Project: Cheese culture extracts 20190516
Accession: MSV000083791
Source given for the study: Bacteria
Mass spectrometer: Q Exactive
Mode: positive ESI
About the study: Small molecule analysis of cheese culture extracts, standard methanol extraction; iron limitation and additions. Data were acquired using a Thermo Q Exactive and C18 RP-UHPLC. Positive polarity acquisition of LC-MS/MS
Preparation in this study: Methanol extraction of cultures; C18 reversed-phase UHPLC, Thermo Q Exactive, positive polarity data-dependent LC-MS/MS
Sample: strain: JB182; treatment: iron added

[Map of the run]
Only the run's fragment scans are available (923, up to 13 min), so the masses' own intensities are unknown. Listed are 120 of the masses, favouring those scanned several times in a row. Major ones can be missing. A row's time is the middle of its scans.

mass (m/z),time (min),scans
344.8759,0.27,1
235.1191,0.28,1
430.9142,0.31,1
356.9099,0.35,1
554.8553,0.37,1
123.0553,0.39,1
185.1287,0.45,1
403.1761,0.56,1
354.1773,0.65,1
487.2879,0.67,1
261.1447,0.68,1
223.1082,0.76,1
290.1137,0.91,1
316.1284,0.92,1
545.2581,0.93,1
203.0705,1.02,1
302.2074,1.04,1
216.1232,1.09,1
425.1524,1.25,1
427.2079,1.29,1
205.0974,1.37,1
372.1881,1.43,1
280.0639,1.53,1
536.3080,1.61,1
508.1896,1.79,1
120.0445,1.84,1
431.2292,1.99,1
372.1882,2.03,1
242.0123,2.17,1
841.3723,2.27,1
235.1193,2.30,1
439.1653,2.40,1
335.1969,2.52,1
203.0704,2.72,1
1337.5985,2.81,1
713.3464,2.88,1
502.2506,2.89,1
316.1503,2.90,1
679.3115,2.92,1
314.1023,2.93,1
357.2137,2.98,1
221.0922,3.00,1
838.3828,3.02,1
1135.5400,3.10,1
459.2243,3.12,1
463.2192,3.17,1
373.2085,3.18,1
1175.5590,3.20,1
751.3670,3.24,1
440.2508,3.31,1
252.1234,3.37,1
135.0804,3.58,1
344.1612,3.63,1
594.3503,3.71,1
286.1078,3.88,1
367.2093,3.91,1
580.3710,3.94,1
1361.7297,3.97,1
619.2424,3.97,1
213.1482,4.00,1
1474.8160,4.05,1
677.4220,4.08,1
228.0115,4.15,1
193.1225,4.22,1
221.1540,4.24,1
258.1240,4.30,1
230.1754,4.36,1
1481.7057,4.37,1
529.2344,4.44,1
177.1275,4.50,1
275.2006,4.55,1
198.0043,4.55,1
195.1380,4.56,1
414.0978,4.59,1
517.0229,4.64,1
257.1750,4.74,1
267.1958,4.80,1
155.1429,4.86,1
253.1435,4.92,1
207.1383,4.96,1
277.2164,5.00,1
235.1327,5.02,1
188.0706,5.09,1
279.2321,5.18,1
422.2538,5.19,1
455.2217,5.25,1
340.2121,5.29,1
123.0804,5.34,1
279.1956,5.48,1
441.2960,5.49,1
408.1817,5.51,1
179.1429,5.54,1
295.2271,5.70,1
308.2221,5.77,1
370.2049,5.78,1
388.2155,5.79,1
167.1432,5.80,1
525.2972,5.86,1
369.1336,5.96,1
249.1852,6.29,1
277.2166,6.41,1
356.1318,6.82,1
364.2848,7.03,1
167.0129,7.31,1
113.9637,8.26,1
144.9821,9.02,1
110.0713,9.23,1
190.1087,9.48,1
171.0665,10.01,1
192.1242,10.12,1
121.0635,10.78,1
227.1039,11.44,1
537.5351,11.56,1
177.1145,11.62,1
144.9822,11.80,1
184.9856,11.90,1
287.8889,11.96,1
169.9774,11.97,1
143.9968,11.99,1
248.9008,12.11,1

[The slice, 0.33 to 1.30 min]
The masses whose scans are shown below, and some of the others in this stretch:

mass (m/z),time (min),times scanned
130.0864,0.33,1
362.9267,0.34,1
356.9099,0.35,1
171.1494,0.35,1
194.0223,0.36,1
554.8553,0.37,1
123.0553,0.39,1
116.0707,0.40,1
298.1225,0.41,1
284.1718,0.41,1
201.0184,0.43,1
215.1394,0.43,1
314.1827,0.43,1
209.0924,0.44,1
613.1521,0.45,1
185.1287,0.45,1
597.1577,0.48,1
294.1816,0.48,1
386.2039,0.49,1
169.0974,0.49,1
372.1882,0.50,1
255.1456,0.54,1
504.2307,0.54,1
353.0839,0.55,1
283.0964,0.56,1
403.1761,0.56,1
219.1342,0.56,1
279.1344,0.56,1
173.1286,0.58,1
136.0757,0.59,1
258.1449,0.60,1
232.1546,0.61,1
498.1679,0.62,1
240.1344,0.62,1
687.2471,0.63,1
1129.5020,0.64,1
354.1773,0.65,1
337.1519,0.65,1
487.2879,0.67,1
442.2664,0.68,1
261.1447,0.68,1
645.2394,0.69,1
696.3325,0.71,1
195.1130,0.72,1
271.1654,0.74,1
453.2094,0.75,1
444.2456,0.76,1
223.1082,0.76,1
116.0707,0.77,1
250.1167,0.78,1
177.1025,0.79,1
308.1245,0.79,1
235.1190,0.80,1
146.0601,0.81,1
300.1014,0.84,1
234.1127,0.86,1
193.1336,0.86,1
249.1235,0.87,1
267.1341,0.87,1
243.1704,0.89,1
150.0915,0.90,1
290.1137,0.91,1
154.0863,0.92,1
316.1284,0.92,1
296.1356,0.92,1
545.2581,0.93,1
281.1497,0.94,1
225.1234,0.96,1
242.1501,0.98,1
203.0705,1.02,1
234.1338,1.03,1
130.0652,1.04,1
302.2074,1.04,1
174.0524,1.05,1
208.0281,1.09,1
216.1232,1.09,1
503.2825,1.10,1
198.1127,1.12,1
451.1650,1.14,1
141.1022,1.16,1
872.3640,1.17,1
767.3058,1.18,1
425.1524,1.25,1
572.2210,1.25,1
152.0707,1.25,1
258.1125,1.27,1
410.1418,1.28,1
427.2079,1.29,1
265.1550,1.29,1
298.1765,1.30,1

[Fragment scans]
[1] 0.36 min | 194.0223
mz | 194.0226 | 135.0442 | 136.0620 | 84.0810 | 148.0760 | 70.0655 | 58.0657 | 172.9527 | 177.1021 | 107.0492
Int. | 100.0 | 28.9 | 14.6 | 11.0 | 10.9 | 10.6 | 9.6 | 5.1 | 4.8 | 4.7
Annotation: Fragments with one fitting formula: 70.0655 C4H8N+, 58.0657 C3H8N+.

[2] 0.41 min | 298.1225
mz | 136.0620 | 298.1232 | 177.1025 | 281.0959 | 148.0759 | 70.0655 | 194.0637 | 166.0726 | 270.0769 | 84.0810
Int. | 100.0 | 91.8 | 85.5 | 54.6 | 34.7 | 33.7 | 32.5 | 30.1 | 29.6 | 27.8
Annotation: Neutral losses: NH3 to 281.0959. Fragments with one fitting formula: 84.0810 C5H10N+, 70.0655 C4H8N+.

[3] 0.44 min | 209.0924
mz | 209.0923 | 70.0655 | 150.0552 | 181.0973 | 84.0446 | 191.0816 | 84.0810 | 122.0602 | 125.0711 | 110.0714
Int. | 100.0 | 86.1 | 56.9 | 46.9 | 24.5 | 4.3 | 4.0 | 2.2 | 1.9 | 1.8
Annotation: Ion formula C10H13N2O3+; adduct and structure open. Likely class: Carboxylic acids and derivatives.
Peak assignments: 70.0655 C4H8N+; 84.0446 C4H6NO+; 84.0810 C5H10N+; 150.0552 C8H8NO2+; 181.0973 C9H13N2O2+; 191.0816 C10H11N2O2+; 209.0923 precursor
Chance of each structure: 1,7-diazatricyclo[7.3.0.03,7]dodecane-2,6,8-trione, O=C1C2CCC(=O)N2C(=O)C2CCCN12 as [M+H]+ (0.21); Cyclo(Pro-Glu), O=C(O)CCC1NC(=O)C2CCCN2C1=O as [M+H-H2O]+ (0.10); PyroGlu-Pro, O=C1CCC(C(=O)N2CCCC2C(=O)O)N1 as [M+H-H2O]+ (0.06); none of these (0.63)

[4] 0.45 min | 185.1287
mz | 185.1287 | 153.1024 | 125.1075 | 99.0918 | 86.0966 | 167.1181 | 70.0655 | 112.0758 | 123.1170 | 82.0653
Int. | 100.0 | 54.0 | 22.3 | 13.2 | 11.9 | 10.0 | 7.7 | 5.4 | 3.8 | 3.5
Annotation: Ion formula C9H17N2O2+; adduct and structure open.
Peak assignments: 70.0655 C4H8N+; 82.0653 C5H8N+; 86.0966 C5H12N+; 99.0918 C5H11N2+; 112.0758 C6H10NO+; 125.1075 C7H13N2+; 153.1024 C8H13N2O+; 167.1181 C9H15N2O+; 185.1287 precursor

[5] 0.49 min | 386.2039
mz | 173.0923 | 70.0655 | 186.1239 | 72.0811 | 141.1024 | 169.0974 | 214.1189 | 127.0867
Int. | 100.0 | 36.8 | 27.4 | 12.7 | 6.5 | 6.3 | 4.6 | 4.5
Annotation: Ion C16H28N5O6+, likely [M+H]+ of C16H27N5O6; structure open.
Peak assignments: 70.0655 C4H8N+; 72.0811 C4H10N+; 127.0867 C6H11N2O+; 141.1024 C7H13N2O+; 169.0974 C8H13N2O2+; 173.0923 C7H13N2O3+; 186.1239 C8H16N3O2+; 214.1189 C9H16N3O3+
Chance of each structure for C16H27N5O6 [M+H]+: CC(C)C(NC(=O)C(N)CC(N)=O)C(=O)N1CCCC1C(=O)NCC(=O)O (in silico) (0.22); none of these (0.78)

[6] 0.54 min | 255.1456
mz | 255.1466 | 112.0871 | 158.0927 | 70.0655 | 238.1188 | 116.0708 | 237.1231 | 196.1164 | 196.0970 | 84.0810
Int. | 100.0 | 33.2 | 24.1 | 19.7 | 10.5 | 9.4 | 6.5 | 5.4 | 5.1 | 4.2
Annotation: Ion C11H19N4O3+, likely [M+H]+ of C11H18N4O3; structure open. Likely class: Carboxylic acids and derivatives.
Peak assignments: 70.0655 C4H8N+; 84.0810 C5H10N+; 112.0871 C5H10N3+; 116.0708 C5H10NO2+; 158.0927 C6H12N3O2+; 196.0970 C10H14NO3+; 238.1188 C11H16N3O3+; 255.1466 precursor

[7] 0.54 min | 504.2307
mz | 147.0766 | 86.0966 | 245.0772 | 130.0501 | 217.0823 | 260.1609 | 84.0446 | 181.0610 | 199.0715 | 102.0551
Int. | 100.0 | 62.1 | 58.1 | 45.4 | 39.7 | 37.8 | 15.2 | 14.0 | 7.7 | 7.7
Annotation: Ion C20H34N5O10+, likely [M+H]+ of C20H33N5O10; structure open. Likely class: Polypeptides.
Peak assignments: 84.0446 C4H6NO+; 86.0966 C5H12N+; 102.0551 C4H8NO2+; 130.0501 C5H8NO3+; 147.0766 C5H11N2O3+; 181.0610 C8H9N2O3+; 199.0715 C8H11N2O4+; 217.0823 C8H13N2O5+; 245.0772 C9H13N2O6+; 260.1609 C11H22N3O4+
Chance of each structure for C20H33N5O10 [M+H]+: CC(C)CC(NC(=O)C(CCC(=O)O)NC(=O)C(N)CC(=O)O)C(=O)NC(CCC(N)=O)C(=O)O (in silico) (0.11); CCC(C)C(NC(=O)C(CCC(=O)O)NC(=O)C(N)CC(=O)O)C(=O)NC(CCC(N)=O)C(=O)O (in silico) (0.03); none of these (0.86)

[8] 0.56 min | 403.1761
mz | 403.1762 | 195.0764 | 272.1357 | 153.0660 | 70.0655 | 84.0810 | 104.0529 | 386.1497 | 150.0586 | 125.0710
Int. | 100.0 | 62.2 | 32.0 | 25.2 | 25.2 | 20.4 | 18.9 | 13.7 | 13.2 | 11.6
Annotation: Formula candidates: C15H27N6O5S+ 0.73. If right, neutral C15H26N6O5S, [M+H]+. Under C15H27N6O5S+: peaks explained: 386.1497 C15H24N5O5S+, 272.1357 C10H18N5O4+, 195.0764 C9H11N2O3+, 153.0660 C7H9N2O2+, 150.0586 C5H12NO2S+, 125.0710 C6H9N2O+, 104.0529 C4H10NS+, 84.0810 C5H10N+, 70.0655 C4H8N+. Neutral losses: NH3 to 386.1497.

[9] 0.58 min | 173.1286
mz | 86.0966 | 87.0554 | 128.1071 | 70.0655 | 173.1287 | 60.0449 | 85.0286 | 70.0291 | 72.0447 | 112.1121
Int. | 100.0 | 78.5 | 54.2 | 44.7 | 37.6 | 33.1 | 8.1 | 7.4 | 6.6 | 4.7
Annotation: Ion formula C8H17N2O2+; adduct and structure open. Likely class: Carboxylic acids and derivatives. Possibly formed in the source.
Peak assignments: 60.0449 C2H6NO+; 70.0291 C3H4NO+; 70.0655 C4H8N+; 72.0447 C3H6NO+; 85.0286 C4H5O2+; 86.0966 C5H12N+; 87.0554 C3H7N2O+; 112.1121 C7H14N+; 128.1071 C7H14NO+; 173.1287 precursor

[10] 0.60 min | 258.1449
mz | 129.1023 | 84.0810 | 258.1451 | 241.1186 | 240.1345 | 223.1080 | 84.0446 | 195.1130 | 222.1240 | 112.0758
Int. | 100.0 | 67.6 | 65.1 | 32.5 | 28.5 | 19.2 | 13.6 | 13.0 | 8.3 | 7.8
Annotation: Ion formula C11H20N3O4+; adduct and structure open.
Peak assignments: 84.0446 C4H6NO+; 84.0810 C5H10N+; 112.0758 C6H10NO+; 129.1023 C6H13N2O+; 195.1130 C10H15N2O2+; 222.1240 C11H16N3O2+; 223.1080 C11H15N2O3+; 240.1345 C11H18N3O3+; 241.1186 C11H17N2O4+; 258.1451 precursor

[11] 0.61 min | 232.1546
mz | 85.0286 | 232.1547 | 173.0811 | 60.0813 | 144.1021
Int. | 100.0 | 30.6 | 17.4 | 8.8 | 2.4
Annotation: Ion formula C11H22NO4+; adduct and structure open. Likely class: Fatty Acyls.
Peak assignments: 60.0813 C3H10N+; 85.0286 C4H5O2+; 173.0811 C8H13O4+; 232.1547 precursor

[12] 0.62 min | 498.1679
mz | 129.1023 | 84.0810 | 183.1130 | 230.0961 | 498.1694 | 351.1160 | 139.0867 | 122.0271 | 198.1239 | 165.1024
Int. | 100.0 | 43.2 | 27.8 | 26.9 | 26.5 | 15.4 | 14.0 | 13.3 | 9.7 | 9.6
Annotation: Fragments with one fitting formula: 165.1024 C9H13N2O+, 139.0867 C7H11N2O+, 129.1023 C6H13N2O+, 84.0810 C5H10N+.

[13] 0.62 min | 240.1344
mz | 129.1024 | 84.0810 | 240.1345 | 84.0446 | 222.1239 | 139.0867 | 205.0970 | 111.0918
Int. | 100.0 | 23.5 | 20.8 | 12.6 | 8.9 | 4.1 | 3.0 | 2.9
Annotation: Ion formula C11H18N3O3+; adduct and structure open. Likely class: Carboxylic acids and derivatives.
Peak assignments: 84.0446 C4H6NO+; 84.0810 C5H10N+; 129.1024 C6H13N2O+; 139.0867 C7H11N2O+; 222.1239 C11H16N3O2+; 240.1345 precursor

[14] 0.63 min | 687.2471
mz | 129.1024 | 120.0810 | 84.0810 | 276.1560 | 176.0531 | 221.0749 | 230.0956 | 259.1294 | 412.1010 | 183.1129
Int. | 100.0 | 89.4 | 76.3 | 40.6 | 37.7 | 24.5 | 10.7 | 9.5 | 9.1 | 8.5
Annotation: Fragments with one fitting formula: 129.1024 C6H13N2O+, 120.0810 C8H10N+, 84.0810 C5H10N+.

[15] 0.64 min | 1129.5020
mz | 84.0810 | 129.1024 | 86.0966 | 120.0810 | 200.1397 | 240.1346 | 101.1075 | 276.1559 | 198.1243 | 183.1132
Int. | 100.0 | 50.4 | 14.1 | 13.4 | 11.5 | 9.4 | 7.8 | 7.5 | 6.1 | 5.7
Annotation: Fragments with one fitting formula: 129.1024 C6H13N2O+, 120.0810 C8H10N+, 101.1075 C5H13N2+, 86.0966 C5H12N+, 84.0810 C5H10N+.

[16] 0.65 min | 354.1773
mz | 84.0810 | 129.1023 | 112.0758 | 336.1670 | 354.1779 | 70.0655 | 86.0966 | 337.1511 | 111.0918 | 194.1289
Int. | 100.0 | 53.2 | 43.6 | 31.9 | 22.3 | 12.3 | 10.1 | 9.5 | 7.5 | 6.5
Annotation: Ion formula C15H24N5O5+; adduct and structure open.
Peak assignments: 70.0655 C4H8N+; 84.0810 C5H10N+; 86.0966 C5H12N+; 111.0918 C6H11N2+; 112.0758 C6H10NO+; 129.1023 C6H13N2O+; 194.1289 C10H16N3O+; 336.1670 C15H22N5O4+; 337.1511 C15H21N4O5+; 354.1779 precursor

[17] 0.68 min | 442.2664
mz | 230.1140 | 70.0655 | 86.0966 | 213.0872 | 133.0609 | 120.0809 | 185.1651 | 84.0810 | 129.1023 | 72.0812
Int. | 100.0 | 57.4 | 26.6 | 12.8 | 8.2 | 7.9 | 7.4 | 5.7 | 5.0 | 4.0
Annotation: Ion C20H36N5O6+, likely [M+H]+ of C20H35N5O6; structure open.
Peak assignments: 70.0655 C4H8N+; 84.0810 C5H10N+; 86.0966 C5H12N+; 120.0809 C8H10N+; 129.1023 C6H13N2O+; 133.0609 C4H9N2O3+; 185.1651 C10H21N2O+; 213.0872 C9H13N2O4+; 230.1140 C9H16N3O4+
Chance of each structure for C20H35N5O6 [M+H]+: CC(C)CC(N)C(=O)NC(C(=O)N1CCCC1C(=O)NC(CC(N)=O)C(=O)O)C(C)C (in silico) (0.07); CCC(C)C(N)C(=O)NC(C(=O)N1CCCC1C(=O)NC(CC(N)=O)C(=O)O)C(C)C (in silico) (0.04); none of these (0.89)

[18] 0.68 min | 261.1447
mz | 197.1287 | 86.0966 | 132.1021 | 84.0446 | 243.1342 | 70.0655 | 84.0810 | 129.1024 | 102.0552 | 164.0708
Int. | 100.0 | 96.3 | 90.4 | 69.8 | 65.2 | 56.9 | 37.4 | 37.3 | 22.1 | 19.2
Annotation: Ion C11H21N2O5+, likely [M+H]+ of C11H20N2O5; structure open. Likely class: Carboxylic acids and derivatives.
Peak assignments: 70.0655 C4H8N+; 84.0446 C4H6NO+; 84.0810 C5H10N+; 86.0966 C5H12N+; 102.0552 C4H8NO2+; 129.1024 C6H13N2O+; 132.1021 C6H14NO2+; 164.0708 C9H10NO2+; 197.1287 C10H17N2O2+; 243.1342 C11H19N2O4+
Chance of each structure for C11H20N2O5 [M+H]+: Glu-Leu, CC(C)CC(NC(=O)C(N)CCC(=O)O)C(=O)O (0.19); glutamylisoleucine, CCC(C)C(NC(=O)C(N)CCC(=O)O)C(=O)O (0.10); none of these (0.71)

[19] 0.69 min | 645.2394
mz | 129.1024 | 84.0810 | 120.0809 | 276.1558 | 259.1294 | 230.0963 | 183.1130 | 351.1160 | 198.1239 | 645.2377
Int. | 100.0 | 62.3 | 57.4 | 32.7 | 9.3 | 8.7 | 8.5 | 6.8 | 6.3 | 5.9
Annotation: Ion C26H41N6O9S2+, likely [M+H]+ of C26H40N6O9S2; structure open. Likely class: Polypeptides.
Peak assignments: 84.0810 C5H10N+; 120.0809 C8H10N+; 129.1024 C6H13N2O+; 183.1130 C9H15N2O2+; 198.1239 C9H16N3O2+; 645.2377 precursor
Chance of each structure for C26H40N6O9S2 [M+H]+: NCCCCC(NC(=O)C(CSSCC(N)C(=O)O)NC(=O)C(N)Cc1ccccc1)C(=O)NC(CCC(=O)O)C(=O)O (in silico) (0.23); none of these (0.77)

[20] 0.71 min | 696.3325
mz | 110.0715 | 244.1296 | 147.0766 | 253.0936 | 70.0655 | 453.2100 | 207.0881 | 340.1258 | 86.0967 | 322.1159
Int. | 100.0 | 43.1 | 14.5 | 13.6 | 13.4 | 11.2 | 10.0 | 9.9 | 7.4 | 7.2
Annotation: Ion C29H46N9O11+, likely [M+H]+ of C29H45N9O11; structure open.
Peak assignments: 70.0655 C4H8N+; 86.0967 C5H12N+; 110.0715 C5H8N3+; 147.0766 C5H11N2O3+; 207.0881 C9H11N4O2+; 244.1296 C10H18N3O4+; 253.0936 C10H13N4O4+

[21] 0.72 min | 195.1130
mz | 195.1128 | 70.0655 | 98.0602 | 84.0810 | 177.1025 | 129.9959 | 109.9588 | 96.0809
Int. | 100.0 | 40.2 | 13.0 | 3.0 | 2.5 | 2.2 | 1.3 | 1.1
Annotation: Ion formula C10H15N2O2+; adduct and structure open. Likely class: Carboxylic acids and derivatives.
Peak assignments: 70.0655 C4H8N+; 84.0810 C5H10N+; 98.0602 C5H8NO+; 177.1025 C10H13N2O+; 195.1128 precursor

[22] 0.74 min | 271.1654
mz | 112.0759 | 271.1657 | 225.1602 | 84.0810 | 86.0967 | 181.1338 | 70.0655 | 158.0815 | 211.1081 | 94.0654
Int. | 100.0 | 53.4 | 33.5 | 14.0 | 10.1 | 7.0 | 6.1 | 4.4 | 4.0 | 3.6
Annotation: Ion C13H23N2O4+, likely [M+H]+ of C13H22N2O4; structure open. Likely class: Carboxylic acids and derivatives.
Peak assignments: 70.0655 C4H8N+; 84.0810 C5H10N+; 86.0967 C5H12N+; 112.0759 C6H10NO+; 158.0815 C7H12NO3+; 181.1338 C10H17N2O+; 211.1081 C10H15N2O3+; 225.1602 C12H21N2O2+; 271.1657 precursor
Chance of each structure for C13H22N2O4 [M+H]+: 3-methyl-2-[(7-oxoazepane-2-carbonyl)amino]pentanoic acid, CCC(C)C(NC(=O)C1CCCCC(=O)N1)C(=O)O (0.15); none of these (0.85)

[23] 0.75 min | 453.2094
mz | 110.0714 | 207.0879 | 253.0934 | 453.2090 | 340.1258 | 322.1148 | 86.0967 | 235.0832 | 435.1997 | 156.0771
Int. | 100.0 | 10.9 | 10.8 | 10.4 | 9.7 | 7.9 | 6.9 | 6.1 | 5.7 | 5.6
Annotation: Ion C19H29N6O7+, likely [M+H]+ of C19H28N6O7; structure open.
Peak assignments: 86.0967 C5H12N+; 110.0714 C5H8N3+; 156.0771 C6H10N3O2+; 207.0879 C9H11N4O2+; 235.0832 C10H11N4O3+; 253.0934 C10H13N4O4+; 322.1148 C13H16N5O5+; 340.1258 C13H18N5O6+; 435.1997 C19H27N6O6+; 453.2090 precursor

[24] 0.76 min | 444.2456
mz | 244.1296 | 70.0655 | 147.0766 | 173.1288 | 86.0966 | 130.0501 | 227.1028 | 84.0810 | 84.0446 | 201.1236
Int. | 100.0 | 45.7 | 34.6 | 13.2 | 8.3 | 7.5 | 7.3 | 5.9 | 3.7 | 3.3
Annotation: Ion C19H34N5O7+, likely [M+H]+ of C19H33N5O7; structure open.
Peak assignments: 70.0655 C4H8N+; 84.0810 C5H10N+; 86.0966 C5H12N+; 130.0501 C5H8NO3+; 147.0766 C5H11N2O3+; 173.1288 C8H17N2O2+; 227.1028 C10H15N2O4+; 244.1296 C10H18N3O4+

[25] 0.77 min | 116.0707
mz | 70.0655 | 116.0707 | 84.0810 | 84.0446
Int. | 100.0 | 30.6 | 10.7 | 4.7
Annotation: Ion C5H10NO2+, likely [M+H]+ of C5H9NO2; structure open.
Peak assignments: 70.0655 C4H8N+; 84.0446 C4H6NO+; 116.0707 precursor
Chance of each structure for C5H9NO2 [M+H]+: Proline, O=C(O)C1CCCN1 (0.47); 4-iminopentanoic acid, CC(=N)CCC(=O)O (0.06); none of these (0.47)

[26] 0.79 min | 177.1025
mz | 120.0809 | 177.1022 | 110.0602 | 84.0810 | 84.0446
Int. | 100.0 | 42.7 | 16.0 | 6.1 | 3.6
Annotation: Ion formula C10H13N2O+; adduct and structure open. Possibly formed in the source.
Peak assignments: 84.0810 C5H10N+; 110.0602 C6H8NO+; 120.0809 C8H10N+; 177.1022 precursor

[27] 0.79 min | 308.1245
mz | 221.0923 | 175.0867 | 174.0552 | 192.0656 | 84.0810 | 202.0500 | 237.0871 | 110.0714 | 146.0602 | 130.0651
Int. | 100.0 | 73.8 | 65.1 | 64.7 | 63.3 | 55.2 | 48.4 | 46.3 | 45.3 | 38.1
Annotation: Ion C14H18N3O5+, likely [M+H]+ of C14H17N3O5; structure open.
Peak assignments: 84.0810 C5H10N+; 110.0714 C5H8N3+; 130.0651 C9H8N+; 146.0602 C9H8NO+; 174.0552 C10H8NO2+; 175.0867 C10H11N2O+; 192.0656 C10H10NO3+; 202.0500 C11H8NO3+; 221.0923 C11H13N2O3+; 237.0871 C11H13N2O4+

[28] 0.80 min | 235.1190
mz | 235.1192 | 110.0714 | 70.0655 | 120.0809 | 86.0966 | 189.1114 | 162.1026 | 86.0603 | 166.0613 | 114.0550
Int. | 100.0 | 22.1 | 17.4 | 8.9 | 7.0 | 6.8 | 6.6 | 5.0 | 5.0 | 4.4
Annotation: Ion formula C11H15N4O2+; adduct and structure open. Likely class: Carboxylic acids and derivatives.
Peak assignments: 70.0655 C4H8N+; 86.0603 C4H8NO+; 86.0966 C5H12N+; 110.0714 C5H8N3+; 114.0550 C5H8NO2+; 120.0809 C8H10N+; 162.1026 C9H12N3+; 166.0613 C7H8N3O2+; 235.1192 precursor

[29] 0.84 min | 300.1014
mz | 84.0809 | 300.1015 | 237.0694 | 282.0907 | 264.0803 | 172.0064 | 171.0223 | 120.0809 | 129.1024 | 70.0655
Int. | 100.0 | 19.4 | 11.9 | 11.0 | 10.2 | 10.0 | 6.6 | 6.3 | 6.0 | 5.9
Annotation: Ion C12H18N3O4S+, likely [M+H]+ of C12H17N3O4S; structure open. Likely class: Carboxylic acids and derivatives.
Peak assignments: 70.0655 C4H8N+; 84.0809 C5H10N+; 120.0809 C8H10N+; 129.1024 C6H13N2O+; 171.0223 C6H7N2O2S+; 172.0064 C6H6NO3S+; 237.0694 C11H13N2O2S+; 264.0803 C12H14N3O2S+; 282.0907 C12H16N3O3S+; 300.1015 precursor
Chance of each structure for C12H17N3O4S [M+H]+: CC(=O)c1nc(C(=O)NC(CCCCN)C(=O)O)cs1 (in silico) (0.14); none of these (0.86)

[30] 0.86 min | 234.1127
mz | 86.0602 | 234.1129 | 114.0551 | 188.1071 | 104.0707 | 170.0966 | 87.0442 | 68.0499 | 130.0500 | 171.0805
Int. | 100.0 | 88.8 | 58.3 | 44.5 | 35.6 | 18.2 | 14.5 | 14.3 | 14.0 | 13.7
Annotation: Ion formula C13H16NO3+; adduct and structure open.
Peak assignments: 68.0499 C4H6N+; 86.0602 C4H8NO+; 87.0442 C4H7O2+; 104.0707 C4H10NO2+; 114.0551 C5H8NO2+; 130.0500 C5H8NO3+; 170.0966 C12H12N+; 171.0805 C12H11O+; 188.1071 C12H14NO+; 234.1129 precursor

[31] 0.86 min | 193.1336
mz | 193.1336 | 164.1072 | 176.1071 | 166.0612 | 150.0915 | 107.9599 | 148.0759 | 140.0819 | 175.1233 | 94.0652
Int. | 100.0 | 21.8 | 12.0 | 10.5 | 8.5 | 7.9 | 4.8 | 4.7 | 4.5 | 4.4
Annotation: Ion formula C11H17N2O+; adduct and structure open.
Peak assignments: 94.0652 C6H8N+; 148.0759 C9H10NO+; 150.0915 C9H12NO+; 164.1072 C10H14NO+; 175.1233 C11H15N2+; 176.1071 C11H14NO+; 193.1336 precursor

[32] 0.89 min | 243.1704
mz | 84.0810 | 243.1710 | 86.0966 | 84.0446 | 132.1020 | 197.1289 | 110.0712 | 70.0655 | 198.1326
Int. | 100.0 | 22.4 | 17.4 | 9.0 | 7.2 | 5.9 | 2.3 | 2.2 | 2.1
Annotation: Ion formula C12H23N2O3+; adduct and structure open. Likely class: Carboxylic acids and derivatives.
Peak assignments: 84.0446 C4H6NO+; 84.0810 C5H10N+; 86.0966 C5H12N+; 132.1020 C6H14NO2+; 197.1289 C10H17N2O2+; 243.1710 precursor

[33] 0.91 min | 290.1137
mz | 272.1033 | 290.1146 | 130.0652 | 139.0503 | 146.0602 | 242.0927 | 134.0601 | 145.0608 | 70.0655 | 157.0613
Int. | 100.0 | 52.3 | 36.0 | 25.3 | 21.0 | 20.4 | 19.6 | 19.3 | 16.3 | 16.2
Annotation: Tentatively O=C1NC(CO)C(=O)N2C1CC1(O)c3ccccc3NC21 or a related isomer (C14H15N3O4, [M+H]+). Likely class: Indoles and derivatives.
Peak assignments: 70.0655 C4H8N+; 130.0652 C9H8N+; 134.0601 C8H8NO+; 139.0503 C6H7N2O2+; 145.0608 C5H9N2O3+; 146.0602 C9H8NO+; 157.0613 C6H9N2O3+; 242.0927 C13H12N3O2+; 272.1033 C14H14N3O3+; 290.1146 precursor
Chance of each structure for C14H15N3O4 [M+H]+: O=C1NC(CO)C(=O)N2C1CC1(O)c3ccccc3NC21 (0.38); none of these (0.62)

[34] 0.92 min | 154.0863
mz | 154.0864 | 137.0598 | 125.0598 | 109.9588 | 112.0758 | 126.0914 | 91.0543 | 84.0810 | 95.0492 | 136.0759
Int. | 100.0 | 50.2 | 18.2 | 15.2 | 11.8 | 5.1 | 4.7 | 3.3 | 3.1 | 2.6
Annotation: Ion formula C8H12NO2+; adduct and structure open.
Peak assignments: 84.0810 C5H10N+; 91.0543 C7H7+; 95.0492 C6H7O+; 112.0758 C6H10NO+; 125.0598 C7H9O2+; 126.0914 C7H12NO+; 136.0759 C8H10NO+; 137.0598 C8H9O2+; 154.0864 precursor

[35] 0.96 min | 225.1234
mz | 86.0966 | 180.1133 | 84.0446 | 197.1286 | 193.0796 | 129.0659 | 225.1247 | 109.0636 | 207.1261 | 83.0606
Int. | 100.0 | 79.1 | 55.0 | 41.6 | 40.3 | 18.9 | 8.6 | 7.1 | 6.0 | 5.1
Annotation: Ion formula C11H17N2O3+; adduct and structure open.
Peak assignments: 83.0606 C4H7N2+; 84.0446 C4H6NO+; 86.0966 C5H12N+; 129.0659 C5H9N2O2+; 197.1286 C10H17N2O2+; 225.1247 precursor
Chance of each structure: Pyroglutamylleucine, CC(C)CC(NC(=O)C1CCC(=O)N1)C(=O)O as [M+H-H2O]+ (0.14); CC(C)CC1NC(=O)C(CCC(=O)O)NC1=O as [M+H-H2O]+ (0.13); CC(C)CC1NC(=O)C2CC(=O)CN2C1=O as [M+H]+ (in silico) (0.03); none of these (0.70)

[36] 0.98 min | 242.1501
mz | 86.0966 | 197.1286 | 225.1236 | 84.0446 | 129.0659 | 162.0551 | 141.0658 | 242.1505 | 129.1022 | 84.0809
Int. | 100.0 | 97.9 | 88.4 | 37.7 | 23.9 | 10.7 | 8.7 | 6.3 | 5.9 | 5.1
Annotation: Tentatively CC(C)CC1NC(=O)C(CCC(N)=O)NC1=O or a related isomer (C11H19N3O3, [M+H]+). Likely class: Carboxylic acids and derivatives.
Peak assignments: 84.0446 C4H6NO+; 84.0809 C5H10N+; 86.0966 C5H12N+; 129.0659 C5H9N2O2+; 129.1022 C6H13N2O+; 141.0658 C6H9N2O2+; 197.1286 C10H17N2O2+; 225.1236 C11H17N2O3+; 242.1505 precursor

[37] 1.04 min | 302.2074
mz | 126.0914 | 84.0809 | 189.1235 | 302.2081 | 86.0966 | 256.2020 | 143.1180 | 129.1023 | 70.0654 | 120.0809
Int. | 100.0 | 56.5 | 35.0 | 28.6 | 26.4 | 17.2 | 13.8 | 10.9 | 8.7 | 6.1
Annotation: Ion C14H28N3O4+, likely [M+H]+ of C14H27N3O4; structure open. Likely class: Carboxylic acids and derivatives.
Peak assignments: 70.0654 C4H8N+; 84.0809 C5H10N+; 86.0966 C5H12N+; 120.0809 C8H10N+; 126.0914 C7H12NO+; 129.1023 C6H13N2O+; 143.1180 C7H15N2O+; 189.1235 C8H17N2O3+; 256.2020 C13H26N3O2+; 302.2081 precursor

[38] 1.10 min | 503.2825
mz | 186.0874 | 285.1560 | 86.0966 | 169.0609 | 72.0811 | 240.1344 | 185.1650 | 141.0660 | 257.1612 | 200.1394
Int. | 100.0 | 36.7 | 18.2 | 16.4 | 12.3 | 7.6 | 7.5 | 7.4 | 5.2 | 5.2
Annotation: Ion C21H39N6O8+, likely [M+H]+ of C21H38N6O8; structure open. Likely class: Carboxylic acids and derivatives.
Peak assignments: 72.0811 C4H10N+; 86.0966 C5H12N+; 141.0660 C6H9N2O2+; 169.0609 C7H9N2O3+; 185.1650 C10H21N2O+; 186.0874 C7H12N3O3+; 200.1394 C9H18N3O2+; 240.1344 C11H18N3O3+; 257.1612 C11H21N4O3+; 285.1560 C12H21N4O4+

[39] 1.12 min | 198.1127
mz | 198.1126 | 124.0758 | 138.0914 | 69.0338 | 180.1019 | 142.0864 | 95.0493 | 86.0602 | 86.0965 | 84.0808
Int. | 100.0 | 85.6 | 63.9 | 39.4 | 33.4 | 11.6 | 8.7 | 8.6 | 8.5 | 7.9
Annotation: Ion formula C10H16NO3+; adduct and structure open.
Peak assignments: 69.0338 C4H5O+; 84.0808 C5H10N+; 86.0602 C4H8NO+; 86.0965 C5H12N+; 95.0493 C6H7O+; 124.0758 C7H10NO+; 138.0914 C8H12NO+; 142.0864 C7H12NO2+; 180.1019 C10H14NO2+; 198.1126 precursor

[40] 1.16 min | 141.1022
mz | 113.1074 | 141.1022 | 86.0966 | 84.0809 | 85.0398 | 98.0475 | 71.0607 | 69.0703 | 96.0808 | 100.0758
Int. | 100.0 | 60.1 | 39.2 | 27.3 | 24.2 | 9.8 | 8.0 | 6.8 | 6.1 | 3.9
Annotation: Ion C7H13N2O+, likely [M+H]+ of C7H12N2O; structure open.
Peak assignments: 69.0703 C5H9+; 71.0607 C3H7N2+; 84.0809 C5H10N+; 85.0398 C3H5N2O+; 86.0966 C5H12N+; 96.0808 C6H10N+; 113.1074 C6H13N2+; 141.1022 precursor

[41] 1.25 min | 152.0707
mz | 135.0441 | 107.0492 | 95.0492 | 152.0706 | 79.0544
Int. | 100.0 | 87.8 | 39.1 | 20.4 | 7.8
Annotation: Ion formula C8H10NO2+; adduct and structure open.
Peak assignments: 79.0544 C6H7+; 95.0492 C6H7O+; 107.0492 C7H7O+; 135.0441 C8H7O2+; 152.0706 precursor

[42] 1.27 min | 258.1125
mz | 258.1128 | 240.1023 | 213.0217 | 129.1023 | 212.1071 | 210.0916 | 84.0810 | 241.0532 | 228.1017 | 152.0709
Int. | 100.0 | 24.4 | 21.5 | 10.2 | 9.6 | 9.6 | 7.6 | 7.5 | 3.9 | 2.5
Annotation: Ion formula C15H16NO3+; adduct and structure open.
Peak assignments: 84.0810 C5H10N+; 152.0709 C8H10NO2+; 210.0916 C14H12NO+; 212.1071 C14H14NO+; 228.1017 C14H14NO2+; 240.1023 C15H14NO2+; 258.1128 precursor

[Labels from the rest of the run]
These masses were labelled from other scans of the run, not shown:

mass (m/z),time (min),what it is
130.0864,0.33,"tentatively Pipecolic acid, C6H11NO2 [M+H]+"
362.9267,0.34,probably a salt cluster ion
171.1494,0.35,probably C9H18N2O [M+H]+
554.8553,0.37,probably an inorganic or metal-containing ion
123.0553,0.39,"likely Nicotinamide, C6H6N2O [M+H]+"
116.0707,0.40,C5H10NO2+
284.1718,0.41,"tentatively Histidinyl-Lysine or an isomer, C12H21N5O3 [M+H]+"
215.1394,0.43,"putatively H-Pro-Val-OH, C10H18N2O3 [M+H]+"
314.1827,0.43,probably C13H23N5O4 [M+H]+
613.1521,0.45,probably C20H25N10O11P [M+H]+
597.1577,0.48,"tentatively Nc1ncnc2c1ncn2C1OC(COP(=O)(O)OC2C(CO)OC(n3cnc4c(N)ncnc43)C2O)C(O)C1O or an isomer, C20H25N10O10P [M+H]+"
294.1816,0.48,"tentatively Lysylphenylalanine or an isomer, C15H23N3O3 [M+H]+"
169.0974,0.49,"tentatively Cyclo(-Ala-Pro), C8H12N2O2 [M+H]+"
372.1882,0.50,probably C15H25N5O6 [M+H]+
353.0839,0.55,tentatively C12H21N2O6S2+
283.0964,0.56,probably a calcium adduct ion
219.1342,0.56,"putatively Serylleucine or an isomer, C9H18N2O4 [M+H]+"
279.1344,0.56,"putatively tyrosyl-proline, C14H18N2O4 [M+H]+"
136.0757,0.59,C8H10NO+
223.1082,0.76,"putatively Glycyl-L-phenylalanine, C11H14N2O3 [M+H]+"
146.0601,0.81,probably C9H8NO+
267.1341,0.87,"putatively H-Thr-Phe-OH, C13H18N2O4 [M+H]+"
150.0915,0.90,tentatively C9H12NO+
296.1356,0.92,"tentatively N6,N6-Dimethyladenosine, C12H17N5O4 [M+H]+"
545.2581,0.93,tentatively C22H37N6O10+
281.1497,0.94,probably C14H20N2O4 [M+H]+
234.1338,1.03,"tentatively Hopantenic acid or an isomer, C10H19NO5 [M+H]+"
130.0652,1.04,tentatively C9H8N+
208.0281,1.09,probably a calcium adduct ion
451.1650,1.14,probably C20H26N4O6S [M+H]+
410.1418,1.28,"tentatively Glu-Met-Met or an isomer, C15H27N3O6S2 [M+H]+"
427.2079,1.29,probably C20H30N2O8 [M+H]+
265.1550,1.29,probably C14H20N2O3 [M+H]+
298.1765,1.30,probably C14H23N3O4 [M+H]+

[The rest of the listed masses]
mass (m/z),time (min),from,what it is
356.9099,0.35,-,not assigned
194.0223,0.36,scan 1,not assigned
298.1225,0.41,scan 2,not assigned
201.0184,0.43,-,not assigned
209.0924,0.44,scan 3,C10H13N2O3+
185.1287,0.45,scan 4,C9H17N2O2+
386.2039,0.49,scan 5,probably C16H27N5O6 [M+H]+
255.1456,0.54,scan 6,probably C11H18N4O3 [M+H]+
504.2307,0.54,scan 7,probably C20H33N5O10 [M+H]+
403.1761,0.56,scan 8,not assigned
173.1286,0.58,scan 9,C8H17N2O2+
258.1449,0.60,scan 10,C11H20N3O4+
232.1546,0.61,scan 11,C11H22NO4+
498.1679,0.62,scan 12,not assigned
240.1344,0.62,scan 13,C11H18N3O3+
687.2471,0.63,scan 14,not assigned
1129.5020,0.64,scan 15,not assigned
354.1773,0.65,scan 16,C15H24N5O5+
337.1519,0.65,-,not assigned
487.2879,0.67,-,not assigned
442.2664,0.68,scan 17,probably C20H35N5O6 [M+H]+
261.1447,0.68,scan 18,probably C11H20N2O5 [M+H]+
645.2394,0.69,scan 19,probably C26H40N6O9S2 [M+H]+
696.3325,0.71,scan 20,probably C29H45N9O11 [M+H]+
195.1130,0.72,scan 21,C10H15N2O2+
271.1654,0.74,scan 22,probably C13H22N2O4 [M+H]+
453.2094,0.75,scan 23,probably C19H28N6O7 [M+H]+
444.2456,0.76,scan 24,probably C19H33N5O7 [M+H]+
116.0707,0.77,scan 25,probably C5H9NO2 [M+H]+
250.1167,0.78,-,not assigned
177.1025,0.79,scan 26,C10H13N2O+
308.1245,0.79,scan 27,probably C14H17N3O5 [M+H]+
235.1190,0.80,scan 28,C11H15N4O2+
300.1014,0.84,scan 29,probably C12H17N3O4S [M+H]+
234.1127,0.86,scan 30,C13H16NO3+
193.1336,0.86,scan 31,C11H17N2O+
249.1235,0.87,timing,probably [M+H-H2O]+ of the molecule that gives 267.1341 (putatively H-Thr-Phe-OH)
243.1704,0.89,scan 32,C12H23N2O3+
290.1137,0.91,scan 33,"tentatively O=C1NC(CO)C(=O)N2C1CC1(O)c3ccccc3NC21 or an isomer, C14H15N3O4 [M+H]+"
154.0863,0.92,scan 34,C8H12NO2+
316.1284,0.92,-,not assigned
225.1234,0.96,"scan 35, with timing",probably [M+H-NH3]+ of the molecule that gives 242.1501 (tentatively CC(C)CC1NC(=O)C(CCC(N)=O)NC1=O or an isomer)
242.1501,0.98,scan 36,"tentatively CC(C)CC1NC(=O)C(CCC(N)=O)NC1=O or an isomer, C11H19N3O3 [M+H]+"
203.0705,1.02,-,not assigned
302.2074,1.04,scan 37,probably C14H27N3O4 [M+H]+
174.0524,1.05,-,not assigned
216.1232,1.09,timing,probably [M+H-H2O]+ of the molecule that gives 234.1338 (tentatively Hopantenic acid or an isomer)
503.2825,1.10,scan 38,probably C21H38N6O8 [M+H]+
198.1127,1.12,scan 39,C10H16NO3+
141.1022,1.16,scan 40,probably C7H12N2O [M+H]+
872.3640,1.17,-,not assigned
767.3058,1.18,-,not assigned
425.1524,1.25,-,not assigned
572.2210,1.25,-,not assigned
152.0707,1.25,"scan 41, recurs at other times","C8H10NO2+ (perhaps background, or a peak's tail)"
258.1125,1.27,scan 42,C15H16NO3+

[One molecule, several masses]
- At 0.87 min, 2 masses probably come from one molecule, putatively H-Thr-Phe-OH (C13H18N2O4): 267.1341 [M+H]+ and 249.1235 [M+H-H2O]+.
- At 0.98 min, 2 masses probably come from one molecule, tentatively CC(C)CC1NC(=O)C(CCC(N)=O)NC1=O or an isomer (C11H19N3O3): 242.1501 [M+H]+ and 225.1234 [M+H-NH3]+.
- At 1.03 min, 2 masses probably come from one molecule, tentatively Hopantenic acid or an isomer (C10H19NO5): 234.1338 [M+H]+ and 216.1232 [M+H-H2O]+.